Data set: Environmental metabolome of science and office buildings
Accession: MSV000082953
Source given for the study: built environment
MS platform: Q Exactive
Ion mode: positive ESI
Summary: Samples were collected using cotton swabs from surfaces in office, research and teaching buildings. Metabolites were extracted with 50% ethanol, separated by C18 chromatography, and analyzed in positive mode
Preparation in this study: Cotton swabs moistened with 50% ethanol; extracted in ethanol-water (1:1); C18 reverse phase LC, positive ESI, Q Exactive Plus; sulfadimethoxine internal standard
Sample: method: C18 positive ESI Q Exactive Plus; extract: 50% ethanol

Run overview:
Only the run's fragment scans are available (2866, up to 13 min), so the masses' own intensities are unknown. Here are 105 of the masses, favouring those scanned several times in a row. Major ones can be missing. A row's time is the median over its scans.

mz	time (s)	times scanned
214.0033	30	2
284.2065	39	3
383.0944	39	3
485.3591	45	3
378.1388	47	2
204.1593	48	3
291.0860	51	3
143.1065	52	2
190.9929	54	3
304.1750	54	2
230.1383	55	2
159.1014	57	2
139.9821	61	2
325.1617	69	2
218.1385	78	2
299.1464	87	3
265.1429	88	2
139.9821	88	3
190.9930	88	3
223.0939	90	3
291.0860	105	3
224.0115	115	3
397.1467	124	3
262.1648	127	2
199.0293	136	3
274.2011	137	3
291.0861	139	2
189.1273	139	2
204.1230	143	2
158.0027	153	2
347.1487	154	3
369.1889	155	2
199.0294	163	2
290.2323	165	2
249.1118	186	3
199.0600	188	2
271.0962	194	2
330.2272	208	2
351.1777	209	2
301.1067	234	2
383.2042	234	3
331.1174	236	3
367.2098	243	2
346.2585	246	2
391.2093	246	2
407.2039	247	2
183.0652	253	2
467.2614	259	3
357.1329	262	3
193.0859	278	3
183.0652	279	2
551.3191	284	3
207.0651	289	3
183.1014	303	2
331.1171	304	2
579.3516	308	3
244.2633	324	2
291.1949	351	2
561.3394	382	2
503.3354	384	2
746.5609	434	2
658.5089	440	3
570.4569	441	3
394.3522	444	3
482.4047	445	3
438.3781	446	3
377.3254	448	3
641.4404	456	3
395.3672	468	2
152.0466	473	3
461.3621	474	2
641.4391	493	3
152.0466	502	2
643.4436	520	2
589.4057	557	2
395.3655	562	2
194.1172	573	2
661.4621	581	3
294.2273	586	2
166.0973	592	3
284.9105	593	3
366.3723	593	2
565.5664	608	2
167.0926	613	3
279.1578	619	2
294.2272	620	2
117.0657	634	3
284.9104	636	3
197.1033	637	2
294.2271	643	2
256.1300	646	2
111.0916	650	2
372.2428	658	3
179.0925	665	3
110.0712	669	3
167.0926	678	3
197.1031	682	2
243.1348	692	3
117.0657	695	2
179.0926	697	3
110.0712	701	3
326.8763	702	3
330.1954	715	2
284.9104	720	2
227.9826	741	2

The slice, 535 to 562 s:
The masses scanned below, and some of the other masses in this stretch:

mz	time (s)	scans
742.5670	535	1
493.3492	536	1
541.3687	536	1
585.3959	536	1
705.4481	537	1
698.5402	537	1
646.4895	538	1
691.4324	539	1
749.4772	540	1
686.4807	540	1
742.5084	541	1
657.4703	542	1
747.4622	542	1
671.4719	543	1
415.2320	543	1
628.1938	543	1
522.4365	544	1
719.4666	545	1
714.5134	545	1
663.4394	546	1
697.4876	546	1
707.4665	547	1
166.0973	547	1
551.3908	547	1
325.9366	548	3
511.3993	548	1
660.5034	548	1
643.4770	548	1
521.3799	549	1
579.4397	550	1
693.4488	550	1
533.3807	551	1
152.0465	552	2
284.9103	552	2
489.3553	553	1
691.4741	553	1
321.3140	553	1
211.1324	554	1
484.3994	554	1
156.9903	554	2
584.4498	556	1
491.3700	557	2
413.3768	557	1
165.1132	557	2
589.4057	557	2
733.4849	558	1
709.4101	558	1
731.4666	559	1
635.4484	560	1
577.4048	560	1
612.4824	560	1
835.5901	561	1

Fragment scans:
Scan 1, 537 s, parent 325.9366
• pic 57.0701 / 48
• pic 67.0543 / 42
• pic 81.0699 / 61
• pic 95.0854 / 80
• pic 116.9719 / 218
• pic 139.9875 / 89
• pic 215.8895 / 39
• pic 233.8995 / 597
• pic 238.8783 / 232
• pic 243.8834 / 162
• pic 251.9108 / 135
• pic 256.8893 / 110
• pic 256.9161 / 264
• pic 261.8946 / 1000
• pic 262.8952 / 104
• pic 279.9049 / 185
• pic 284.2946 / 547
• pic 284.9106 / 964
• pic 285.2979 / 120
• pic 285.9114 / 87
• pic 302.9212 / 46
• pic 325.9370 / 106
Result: Reads as inorganic or metal-containing ion.

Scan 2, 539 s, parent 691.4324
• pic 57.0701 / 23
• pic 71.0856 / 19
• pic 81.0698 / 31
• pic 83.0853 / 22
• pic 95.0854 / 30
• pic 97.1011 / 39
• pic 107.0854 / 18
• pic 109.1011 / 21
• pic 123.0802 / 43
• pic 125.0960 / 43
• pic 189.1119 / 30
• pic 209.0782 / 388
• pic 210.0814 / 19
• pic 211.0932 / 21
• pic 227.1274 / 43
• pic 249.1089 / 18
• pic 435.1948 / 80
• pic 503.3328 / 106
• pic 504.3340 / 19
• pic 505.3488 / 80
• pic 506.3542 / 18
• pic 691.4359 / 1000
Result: Low-mass fragments fit 123.0802 C8H11O+, 109.1011 C8H13+, 97.1011 C7H13+, 95.0854 C7H11+, 83.0853 C6H11+, 81.0698 C6H9+, 57.0701 C4H9+.

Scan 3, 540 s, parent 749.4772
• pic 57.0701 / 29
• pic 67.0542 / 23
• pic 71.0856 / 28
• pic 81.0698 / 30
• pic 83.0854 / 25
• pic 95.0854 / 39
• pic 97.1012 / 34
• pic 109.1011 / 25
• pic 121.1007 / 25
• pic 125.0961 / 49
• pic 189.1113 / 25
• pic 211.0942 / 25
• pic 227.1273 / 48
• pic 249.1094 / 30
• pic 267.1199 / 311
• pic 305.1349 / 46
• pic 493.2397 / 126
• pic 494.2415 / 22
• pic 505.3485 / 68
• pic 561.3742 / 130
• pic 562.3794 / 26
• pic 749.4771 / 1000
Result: Best ion formula, uncertain: C40H70NaO11+. This ion alone may not settle the call.
Peak formulas, by exact mass:
- 57.0701 C4H9+
- 67.0542 C5H7+
- 71.0856 C5H11+
- 81.0698 C6H9+
- 83.0854 C6H11+
- 95.0854 C7H11+
- 97.1012 C7H13+
- 109.1011 C8H13+
- 189.1113 C9H17O4+
- 211.0942 C9H16NaO4+
- 227.1273 C12H19O4+
- 249.1094 C12H18NaO4+
- 267.1199 C12H20NaO5+
- 305.1349 C15H22NaO5+
- 493.2397 C24H38NaO9+
- 505.3485 C28H50NaO6+
- 561.3742 C31H54NaO7+
- 749.4771 C40H70NaO11+ precursor

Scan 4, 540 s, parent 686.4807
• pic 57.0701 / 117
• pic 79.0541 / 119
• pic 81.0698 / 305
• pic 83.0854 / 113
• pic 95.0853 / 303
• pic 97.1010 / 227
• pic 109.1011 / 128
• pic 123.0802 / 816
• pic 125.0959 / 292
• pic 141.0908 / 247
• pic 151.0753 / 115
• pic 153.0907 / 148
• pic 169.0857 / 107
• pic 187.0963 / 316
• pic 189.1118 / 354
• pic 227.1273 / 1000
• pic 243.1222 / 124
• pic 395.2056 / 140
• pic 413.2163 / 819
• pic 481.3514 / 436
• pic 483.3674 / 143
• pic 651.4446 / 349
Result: Best ion formula, uncertain: C37H68NO10+.
Peak formulas, by exact mass:
- 57.0701 C4H9+
- 79.0541 C6H7+
- 81.0698 C6H9+
- 83.0854 C6H11+
- 95.0853 C7H11+
- 97.1010 C7H13+
- 109.1011 C8H13+
- 123.0802 C8H11O+
- 141.0908 C8H13O2+
- 151.0753 C9H11O2+
- 153.0907 C9H13O2+
- 169.0857 C9H13O3+
- 187.0963 C9H15O4+
- 189.1118 C9H17O4+
- 227.1273 C12H19O4+
- 243.1222 C12H19O5+
- 413.2163 C21H33O8+
- 481.3514 C28H49O6+
- 483.3674 C28H51O6+
- 651.4446 C37H63O9+

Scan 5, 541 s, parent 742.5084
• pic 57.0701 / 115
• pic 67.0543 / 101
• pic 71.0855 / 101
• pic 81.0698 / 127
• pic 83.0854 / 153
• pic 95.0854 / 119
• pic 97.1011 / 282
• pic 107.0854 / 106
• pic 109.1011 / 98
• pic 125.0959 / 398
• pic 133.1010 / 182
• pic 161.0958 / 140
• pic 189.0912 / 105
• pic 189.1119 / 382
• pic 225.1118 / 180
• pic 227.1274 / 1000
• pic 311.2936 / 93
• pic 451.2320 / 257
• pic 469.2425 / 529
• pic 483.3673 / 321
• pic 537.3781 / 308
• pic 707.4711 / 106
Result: Losses from the precursor: H2O + NH3 to 707.4711. Ranked ion formulas (unconfirmed): C40H72NO11+, score 0.76. Under C40H72NO11+: assigned ions: 707.4711 C40H67O10+, 537.3781 C31H53O7+, 483.3673 C28H51O6+, 469.2425 C24H37O9+, 311.2936 C20H39O2+, 227.1274 C12H19O4+, 225.1118 C12H17O4+, 189.1119 C9H17O4+, 189.0912 C12H13O2+, 161.0958 C11H13O+, 133.1010 C10H13+, 109.1011 C8H13+, 107.0854 C8H11+, 97.1011 C7H13+, 95.0854 C7H11+, 83.0854 C6H11+, 81.0698 C6H9+, 71.0855 C5H11+, 67.0543 C5H7+, 57.0701 C4H9+.

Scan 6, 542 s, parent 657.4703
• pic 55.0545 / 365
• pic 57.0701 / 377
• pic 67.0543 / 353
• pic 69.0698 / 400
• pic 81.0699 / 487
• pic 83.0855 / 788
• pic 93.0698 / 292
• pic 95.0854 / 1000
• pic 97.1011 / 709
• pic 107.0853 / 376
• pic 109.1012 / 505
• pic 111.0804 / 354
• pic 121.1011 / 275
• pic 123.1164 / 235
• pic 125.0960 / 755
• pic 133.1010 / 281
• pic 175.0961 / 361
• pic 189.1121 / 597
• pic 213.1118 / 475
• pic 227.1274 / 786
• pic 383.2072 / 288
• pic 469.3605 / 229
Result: Best ion formula, uncertain: C35H65N2O9+. This ion alone may not settle the call.
Peak formulas, by exact mass:
- 55.0545 C4H7+
- 57.0701 C4H9+
- 67.0543 C5H7+
- 69.0698 C5H9+
- 81.0699 C6H9+
- 83.0855 C6H11+
- 93.0698 C7H9+
- 95.0854 C7H11+
- 97.1011 C7H13+
- 107.0853 C8H11+
- 109.1012 C8H13+
- 111.0804 C7H11O+
- 123.1164 C9H15+
- 133.1010 C10H13+
- 175.0961 C8H15O4+
- 189.1121 C9H17O4+
- 213.1118 C11H17O4+
- 227.1274 C12H19O4+
- 383.2072 C20H31O7+

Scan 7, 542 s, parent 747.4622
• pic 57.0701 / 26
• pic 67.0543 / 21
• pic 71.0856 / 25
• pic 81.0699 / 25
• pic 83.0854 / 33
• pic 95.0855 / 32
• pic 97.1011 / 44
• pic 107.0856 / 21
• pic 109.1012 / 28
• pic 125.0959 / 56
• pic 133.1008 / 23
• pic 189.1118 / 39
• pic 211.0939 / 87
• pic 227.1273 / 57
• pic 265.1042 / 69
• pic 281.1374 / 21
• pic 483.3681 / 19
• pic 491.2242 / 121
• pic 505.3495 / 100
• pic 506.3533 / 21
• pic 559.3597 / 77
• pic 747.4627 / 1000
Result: Low-mass fragments fit 133.1008 C10H13+, 109.1012 C8H13+, 107.0856 C8H11+, 97.1011 C7H13+, 95.0855 C7H11+, 83.0854 C6H11+, 81.0699 C6H9+, 71.0856 C5H11+, 67.0543 C5H7+, 57.0701 C4H9+.

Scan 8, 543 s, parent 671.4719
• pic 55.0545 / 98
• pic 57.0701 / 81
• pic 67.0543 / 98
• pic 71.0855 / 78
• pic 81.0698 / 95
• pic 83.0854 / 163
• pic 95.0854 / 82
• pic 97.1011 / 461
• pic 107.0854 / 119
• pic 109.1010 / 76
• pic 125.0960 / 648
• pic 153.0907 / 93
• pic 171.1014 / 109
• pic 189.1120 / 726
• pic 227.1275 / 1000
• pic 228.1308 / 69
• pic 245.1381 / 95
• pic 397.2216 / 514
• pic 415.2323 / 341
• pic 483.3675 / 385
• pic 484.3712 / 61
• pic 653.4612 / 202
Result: Best ion formula, uncertain: C37H67O10+.
Peak formulas, by exact mass:
- 55.0545 C4H7+
- 57.0701 C4H9+
- 67.0543 C5H7+
- 71.0855 C5H11+
- 81.0698 C6H9+
- 83.0854 C6H11+
- 95.0854 C7H11+
- 97.1011 C7H13+
- 107.0854 C8H11+
- 109.1010 C8H13+
- 153.0907 C9H13O2+
- 171.1014 C9H15O3+
- 189.1120 C9H17O4+
- 227.1275 C12H19O4+
- 245.1381 C12H21O5+
- 397.2216 C21H33O7+
- 415.2323 C21H35O8+
- 483.3675 C28H51O6+
- 653.4612 C37H65O9+

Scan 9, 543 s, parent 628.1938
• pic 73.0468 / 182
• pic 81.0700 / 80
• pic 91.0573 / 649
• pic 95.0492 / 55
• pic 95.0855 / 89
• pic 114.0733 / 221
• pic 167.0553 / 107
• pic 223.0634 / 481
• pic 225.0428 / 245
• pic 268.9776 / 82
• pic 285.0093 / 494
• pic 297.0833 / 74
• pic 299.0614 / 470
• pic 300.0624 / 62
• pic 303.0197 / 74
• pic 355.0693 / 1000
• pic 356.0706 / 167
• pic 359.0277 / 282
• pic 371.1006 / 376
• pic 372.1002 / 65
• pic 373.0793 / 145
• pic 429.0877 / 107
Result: Reads as siloxane background ion.

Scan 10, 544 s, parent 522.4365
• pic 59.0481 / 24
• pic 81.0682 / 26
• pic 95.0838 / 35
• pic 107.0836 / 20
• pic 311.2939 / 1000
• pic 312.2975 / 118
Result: Composition C28H60NO7+; not identified further. Some main peaks are unassigned, so the spectrum may be mixed.

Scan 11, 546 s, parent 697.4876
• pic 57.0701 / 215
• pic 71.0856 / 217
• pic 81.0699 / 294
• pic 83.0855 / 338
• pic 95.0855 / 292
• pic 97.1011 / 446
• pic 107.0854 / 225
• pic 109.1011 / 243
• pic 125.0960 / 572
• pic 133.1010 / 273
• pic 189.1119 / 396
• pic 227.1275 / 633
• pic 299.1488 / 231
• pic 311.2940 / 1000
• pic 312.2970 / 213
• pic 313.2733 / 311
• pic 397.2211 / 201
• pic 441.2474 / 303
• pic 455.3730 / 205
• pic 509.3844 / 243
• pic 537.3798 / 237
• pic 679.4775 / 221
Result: Best ion formula, uncertain: C39H69O10+.
Peak formulas, by exact mass:
- 57.0701 C4H9+
- 71.0856 C5H11+
- 81.0699 C6H9+
- 83.0855 C6H11+
- 95.0855 C7H11+
- 97.1011 C7H13+
- 107.0854 C8H11+
- 109.1011 C8H13+
- 133.1010 C10H13+
- 189.1119 C9H17O4+
- 227.1275 C12H19O4+
- 299.1488 C15H23O6+
- 311.2940 C20H39O2+
- 313.2733 C19H37O3+
- 397.2211 C21H33O7+
- 441.2474 C23H37O8+
- 455.3730 C27H51O5+
- 509.3844 C30H53O6+
- 537.3798 C31H53O7+
- 679.4775 C39H67O9+

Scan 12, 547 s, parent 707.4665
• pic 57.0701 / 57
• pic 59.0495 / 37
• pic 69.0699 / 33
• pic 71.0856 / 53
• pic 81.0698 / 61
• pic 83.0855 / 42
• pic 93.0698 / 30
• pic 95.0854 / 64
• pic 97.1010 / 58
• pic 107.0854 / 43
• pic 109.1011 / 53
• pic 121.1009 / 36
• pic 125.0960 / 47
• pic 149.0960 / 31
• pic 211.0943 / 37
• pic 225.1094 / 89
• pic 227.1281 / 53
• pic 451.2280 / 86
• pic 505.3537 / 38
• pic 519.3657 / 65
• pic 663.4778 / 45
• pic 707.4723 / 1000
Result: C38H68NaO10+; most likely C38H68O10 as [M+Na]+. No structure assigned.
Peak formulas, by exact mass:
- 57.0701 C4H9+
- 59.0495 C3H7O+
- 69.0699 C5H9+
- 71.0856 C5H11+
- 81.0698 C6H9+
- 83.0855 C6H11+
- 93.0698 C7H9+
- 95.0854 C7H11+
- 97.1010 C7H13+
- 107.0854 C8H11+
- 109.1011 C8H13+
- 149.0960 C10H13O+
- 211.0943 C9H16NaO4+
- 225.1094 C10H18NaO4+
- 227.1281 C12H19O4+
- 505.3537 C30H49O6+
- 663.4778 C37H68NaO8+
- 707.4723 C38H68NaO10+ precursor

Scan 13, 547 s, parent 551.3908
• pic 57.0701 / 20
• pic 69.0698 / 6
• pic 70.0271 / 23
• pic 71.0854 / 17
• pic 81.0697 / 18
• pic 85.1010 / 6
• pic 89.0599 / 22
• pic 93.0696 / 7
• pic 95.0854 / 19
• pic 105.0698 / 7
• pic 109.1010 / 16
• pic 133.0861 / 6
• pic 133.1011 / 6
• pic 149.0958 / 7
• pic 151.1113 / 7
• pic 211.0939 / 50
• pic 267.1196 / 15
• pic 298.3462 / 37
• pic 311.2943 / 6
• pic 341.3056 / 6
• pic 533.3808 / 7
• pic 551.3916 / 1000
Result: Best ion formula, uncertain: C30H56NaO7+.
Peak formulas, by exact mass:
- 57.0701 C4H9+
- 69.0698 C5H9+
- 71.0854 C5H11+
- 81.0697 C6H9+
- 85.1010 C6H13+
- 93.0696 C7H9+
- 95.0854 C7H11+
- 105.0698 C8H9+
- 109.1010 C8H13+
- 133.1011 C10H13+
- 149.0958 C10H13O+
- 151.1113 C10H15O+
- 211.0939 C9H16NaO4+
- 267.1196 C12H20NaO5+
- 311.2943 C20H39O2+
- 341.3056 C21H41O3+
- 533.3808 C30H54NaO6+
- 551.3916 C30H56NaO7+ precursor

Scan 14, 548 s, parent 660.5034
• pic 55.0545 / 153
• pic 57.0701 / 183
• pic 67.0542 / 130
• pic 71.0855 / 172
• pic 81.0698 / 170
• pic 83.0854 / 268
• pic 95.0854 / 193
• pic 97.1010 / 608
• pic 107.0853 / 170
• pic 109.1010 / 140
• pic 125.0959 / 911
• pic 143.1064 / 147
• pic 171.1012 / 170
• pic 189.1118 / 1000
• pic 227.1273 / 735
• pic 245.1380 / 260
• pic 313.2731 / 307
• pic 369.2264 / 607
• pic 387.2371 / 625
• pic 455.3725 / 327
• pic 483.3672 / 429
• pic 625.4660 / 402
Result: Best ion formula, uncertain: C36H70NO9+.
Peak formulas, by exact mass:
- 55.0545 C4H7+
- 57.0701 C4H9+
- 67.0542 C5H7+
- 71.0855 C5H11+
- 81.0698 C6H9+
- 83.0854 C6H11+
- 95.0854 C7H11+
- 97.1010 C7H13+
- 107.0853 C8H11+
- 109.1010 C8H13+
- 143.1064 C8H15O2+
- 171.1012 C9H15O3+
- 189.1118 C9H17O4+
- 227.1273 C12H19O4+
- 245.1380 C12H21O5+
- 313.2731 C19H37O3+
- 387.2371 C20H35O7+
- 455.3725 C27H51O5+
- 483.3672 C28H51O6+
- 625.4660 C36H65O8+

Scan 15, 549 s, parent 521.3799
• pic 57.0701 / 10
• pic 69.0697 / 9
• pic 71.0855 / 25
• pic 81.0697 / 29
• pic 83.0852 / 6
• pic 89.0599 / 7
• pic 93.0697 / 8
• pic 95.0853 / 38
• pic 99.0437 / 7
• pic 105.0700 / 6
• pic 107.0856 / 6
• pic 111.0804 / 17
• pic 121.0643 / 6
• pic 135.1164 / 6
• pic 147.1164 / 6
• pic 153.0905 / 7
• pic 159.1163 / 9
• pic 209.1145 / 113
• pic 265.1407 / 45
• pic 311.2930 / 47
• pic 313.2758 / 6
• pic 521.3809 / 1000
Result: Best ion formula, uncertain: C29H54NaO6+.
Peak formulas, by exact mass:
- 57.0701 C4H9+
- 69.0697 C5H9+
- 71.0855 C5H11+
- 81.0697 C6H9+
- 83.0852 C6H11+
- 93.0697 C7H9+
- 95.0853 C7H11+
- 99.0437 C5H7O2+
- 105.0700 C8H9+
- 107.0856 C8H11+
- 111.0804 C7H11O+
- 121.0643 C8H9O+
- 135.1164 C10H15+
- 147.1164 C11H15+
- 153.0905 C9H13O2+
- 159.1163 C12H15+
- 209.1145 C10H18NaO3+
- 265.1407 C13H22NaO4+
- 311.2930 C20H39O2+
- 521.3809 C29H54NaO6+ precursor

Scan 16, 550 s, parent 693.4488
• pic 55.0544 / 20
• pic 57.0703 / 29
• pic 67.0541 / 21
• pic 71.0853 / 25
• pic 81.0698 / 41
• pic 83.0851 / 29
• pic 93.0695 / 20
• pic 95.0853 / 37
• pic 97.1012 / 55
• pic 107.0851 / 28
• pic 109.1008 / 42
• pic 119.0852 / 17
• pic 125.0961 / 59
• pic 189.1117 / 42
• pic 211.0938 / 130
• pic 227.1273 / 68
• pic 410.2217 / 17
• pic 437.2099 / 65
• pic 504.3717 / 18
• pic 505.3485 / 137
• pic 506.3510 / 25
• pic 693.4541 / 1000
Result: Low-mass fragments fit 119.0852 C9H11+, 109.1008 C8H13+, 107.0851 C8H11+, 97.1012 C7H13+, 95.0853 C7H11+, 93.0695 C7H9+, 83.0851 C6H11+, 81.0698 C6H9+, 71.0853 C5H11+, 67.0541 C5H7+, 57.0703 C4H9+, 55.0544 C4H7+.

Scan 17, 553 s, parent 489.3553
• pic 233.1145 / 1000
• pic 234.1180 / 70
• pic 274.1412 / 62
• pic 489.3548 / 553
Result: Best ion formula, uncertain: C28H50NaO5+. This scan alone may not settle the call.
Peak formulas, by exact mass:
- 233.1145 C12H18NaO3+
- 489.3548 C28H50NaO5+ precursor

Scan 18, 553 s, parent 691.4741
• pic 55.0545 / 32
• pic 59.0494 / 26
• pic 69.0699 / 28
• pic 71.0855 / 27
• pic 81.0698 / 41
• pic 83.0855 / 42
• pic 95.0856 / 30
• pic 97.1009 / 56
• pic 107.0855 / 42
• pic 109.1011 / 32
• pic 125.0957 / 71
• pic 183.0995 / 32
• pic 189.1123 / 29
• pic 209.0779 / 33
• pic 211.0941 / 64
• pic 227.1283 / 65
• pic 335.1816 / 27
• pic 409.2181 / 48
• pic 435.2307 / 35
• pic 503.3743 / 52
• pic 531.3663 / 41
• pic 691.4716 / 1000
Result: Best ion formula, uncertain: C38H68NaO9+.
Peak formulas, by exact mass:
- 55.0545 C4H7+
- 59.0494 C3H7O+
- 69.0699 C5H9+
- 71.0855 C5H11+
- 81.0698 C6H9+
- 83.0855 C6H11+
- 95.0856 C7H11+
- 97.1009 C7H13+
- 107.0855 C8H11+
- 109.1011 C8H13+
- 183.0995 C8H16NaO3+
- 189.1123 C9H17O4+
- 209.0779 C9H14NaO4+
- 211.0941 C9H16NaO4+
- 227.1283 C12H19O4+
- 335.1816 C17H28NaO5+
- 409.2181 C20H34NaO7+
- 503.3743 C31H51O5+
- 531.3663 C30H52NaO6+
- 691.4716 C38H68NaO9+ precursor

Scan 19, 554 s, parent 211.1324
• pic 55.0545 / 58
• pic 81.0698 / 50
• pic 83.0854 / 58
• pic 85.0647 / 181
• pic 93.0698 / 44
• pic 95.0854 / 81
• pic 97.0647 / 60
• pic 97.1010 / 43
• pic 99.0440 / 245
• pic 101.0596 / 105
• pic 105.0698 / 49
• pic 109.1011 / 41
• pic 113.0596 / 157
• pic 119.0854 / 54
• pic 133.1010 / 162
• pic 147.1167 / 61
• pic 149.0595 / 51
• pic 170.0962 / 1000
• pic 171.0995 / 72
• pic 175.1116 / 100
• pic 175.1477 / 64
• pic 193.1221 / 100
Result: C12H19O3+; most likely C12H18O3 as [M+H]+. No structure assigned. Some main peaks are unassigned, so the spectrum may be mixed.

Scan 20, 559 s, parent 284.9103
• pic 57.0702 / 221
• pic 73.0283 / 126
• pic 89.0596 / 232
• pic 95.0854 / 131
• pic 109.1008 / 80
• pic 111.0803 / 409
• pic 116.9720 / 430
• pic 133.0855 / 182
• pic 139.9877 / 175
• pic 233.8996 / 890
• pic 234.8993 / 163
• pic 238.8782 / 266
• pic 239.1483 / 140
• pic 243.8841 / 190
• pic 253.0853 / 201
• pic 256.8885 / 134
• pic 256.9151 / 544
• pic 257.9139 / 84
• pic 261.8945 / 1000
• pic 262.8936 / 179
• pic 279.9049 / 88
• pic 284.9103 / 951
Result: Reads as inorganic or metal-containing ion.

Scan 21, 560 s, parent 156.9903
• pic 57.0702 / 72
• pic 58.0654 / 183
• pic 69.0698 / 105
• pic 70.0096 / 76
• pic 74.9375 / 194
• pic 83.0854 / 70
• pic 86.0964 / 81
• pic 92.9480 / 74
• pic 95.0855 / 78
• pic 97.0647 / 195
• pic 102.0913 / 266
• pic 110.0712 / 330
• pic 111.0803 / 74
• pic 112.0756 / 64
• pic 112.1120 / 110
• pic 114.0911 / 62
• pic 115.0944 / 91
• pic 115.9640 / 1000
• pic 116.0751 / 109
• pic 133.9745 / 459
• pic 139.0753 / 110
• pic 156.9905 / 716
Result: Reads as inorganic or metal-containing ion. This scan alone may not settle the call.

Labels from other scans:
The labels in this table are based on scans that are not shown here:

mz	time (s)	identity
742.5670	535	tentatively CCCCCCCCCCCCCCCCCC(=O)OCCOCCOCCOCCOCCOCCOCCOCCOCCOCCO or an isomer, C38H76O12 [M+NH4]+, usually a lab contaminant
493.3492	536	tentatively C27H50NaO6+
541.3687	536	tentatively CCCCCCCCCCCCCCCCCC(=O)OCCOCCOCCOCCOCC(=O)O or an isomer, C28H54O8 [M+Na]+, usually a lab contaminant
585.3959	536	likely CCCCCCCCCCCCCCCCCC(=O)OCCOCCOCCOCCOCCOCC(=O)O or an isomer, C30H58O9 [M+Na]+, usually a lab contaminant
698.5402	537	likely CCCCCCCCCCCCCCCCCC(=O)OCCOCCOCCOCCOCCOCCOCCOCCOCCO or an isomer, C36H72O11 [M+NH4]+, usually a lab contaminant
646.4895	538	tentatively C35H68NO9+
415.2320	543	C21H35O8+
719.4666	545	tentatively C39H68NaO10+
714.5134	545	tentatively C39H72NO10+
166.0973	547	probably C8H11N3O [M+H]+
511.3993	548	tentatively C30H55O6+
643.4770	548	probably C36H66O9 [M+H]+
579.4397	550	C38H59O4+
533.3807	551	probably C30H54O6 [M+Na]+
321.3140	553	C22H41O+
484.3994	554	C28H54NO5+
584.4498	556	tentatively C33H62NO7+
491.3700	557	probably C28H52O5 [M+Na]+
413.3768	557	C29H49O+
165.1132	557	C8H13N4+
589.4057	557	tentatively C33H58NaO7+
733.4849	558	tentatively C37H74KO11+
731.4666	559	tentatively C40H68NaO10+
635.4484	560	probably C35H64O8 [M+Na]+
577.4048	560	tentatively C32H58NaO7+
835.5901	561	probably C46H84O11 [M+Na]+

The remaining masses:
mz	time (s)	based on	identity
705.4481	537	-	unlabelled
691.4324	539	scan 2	unlabelled
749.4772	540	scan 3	tentatively C40H70NaO11+
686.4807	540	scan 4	tentatively C37H68NO10+
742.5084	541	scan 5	unlabelled
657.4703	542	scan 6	tentatively C35H65N2O9+
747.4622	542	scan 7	unlabelled
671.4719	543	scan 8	tentatively C37H67O10+
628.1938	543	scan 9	probably a siloxane background ion
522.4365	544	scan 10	probably C28H60NO7+ (the spectrum may be mixed)
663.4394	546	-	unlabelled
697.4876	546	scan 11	tentatively C39H69O10+
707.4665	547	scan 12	probably C38H68O10 [M+Na]+
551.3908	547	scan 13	tentatively C30H56NaO7+
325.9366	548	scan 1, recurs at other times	probably an inorganic or metal-containing ion (perhaps background, or a peak's tail)
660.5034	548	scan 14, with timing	probably [M+NH4]+ of the molecule that gives 643.4770 (C36H66O9)
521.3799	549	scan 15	tentatively C29H54NaO6+
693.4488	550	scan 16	unlabelled
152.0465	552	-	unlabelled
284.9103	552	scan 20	probably an inorganic or metal-containing ion
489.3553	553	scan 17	tentatively C28H50NaO5+
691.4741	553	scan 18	tentatively C38H68NaO9+
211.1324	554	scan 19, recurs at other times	probably C12H18O3 [M+H]+ (the spectrum may be mixed) (perhaps background, or a peak's tail)
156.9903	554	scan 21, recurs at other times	probably an inorganic or metal-containing ion (perhaps background, or a peak's tail)
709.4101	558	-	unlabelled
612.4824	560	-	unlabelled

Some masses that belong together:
- At 548 s, 2 masses probably come from one molecule, C36H66O9: 643.4770 [M+H]+ and 660.5034 [M+NH4]+.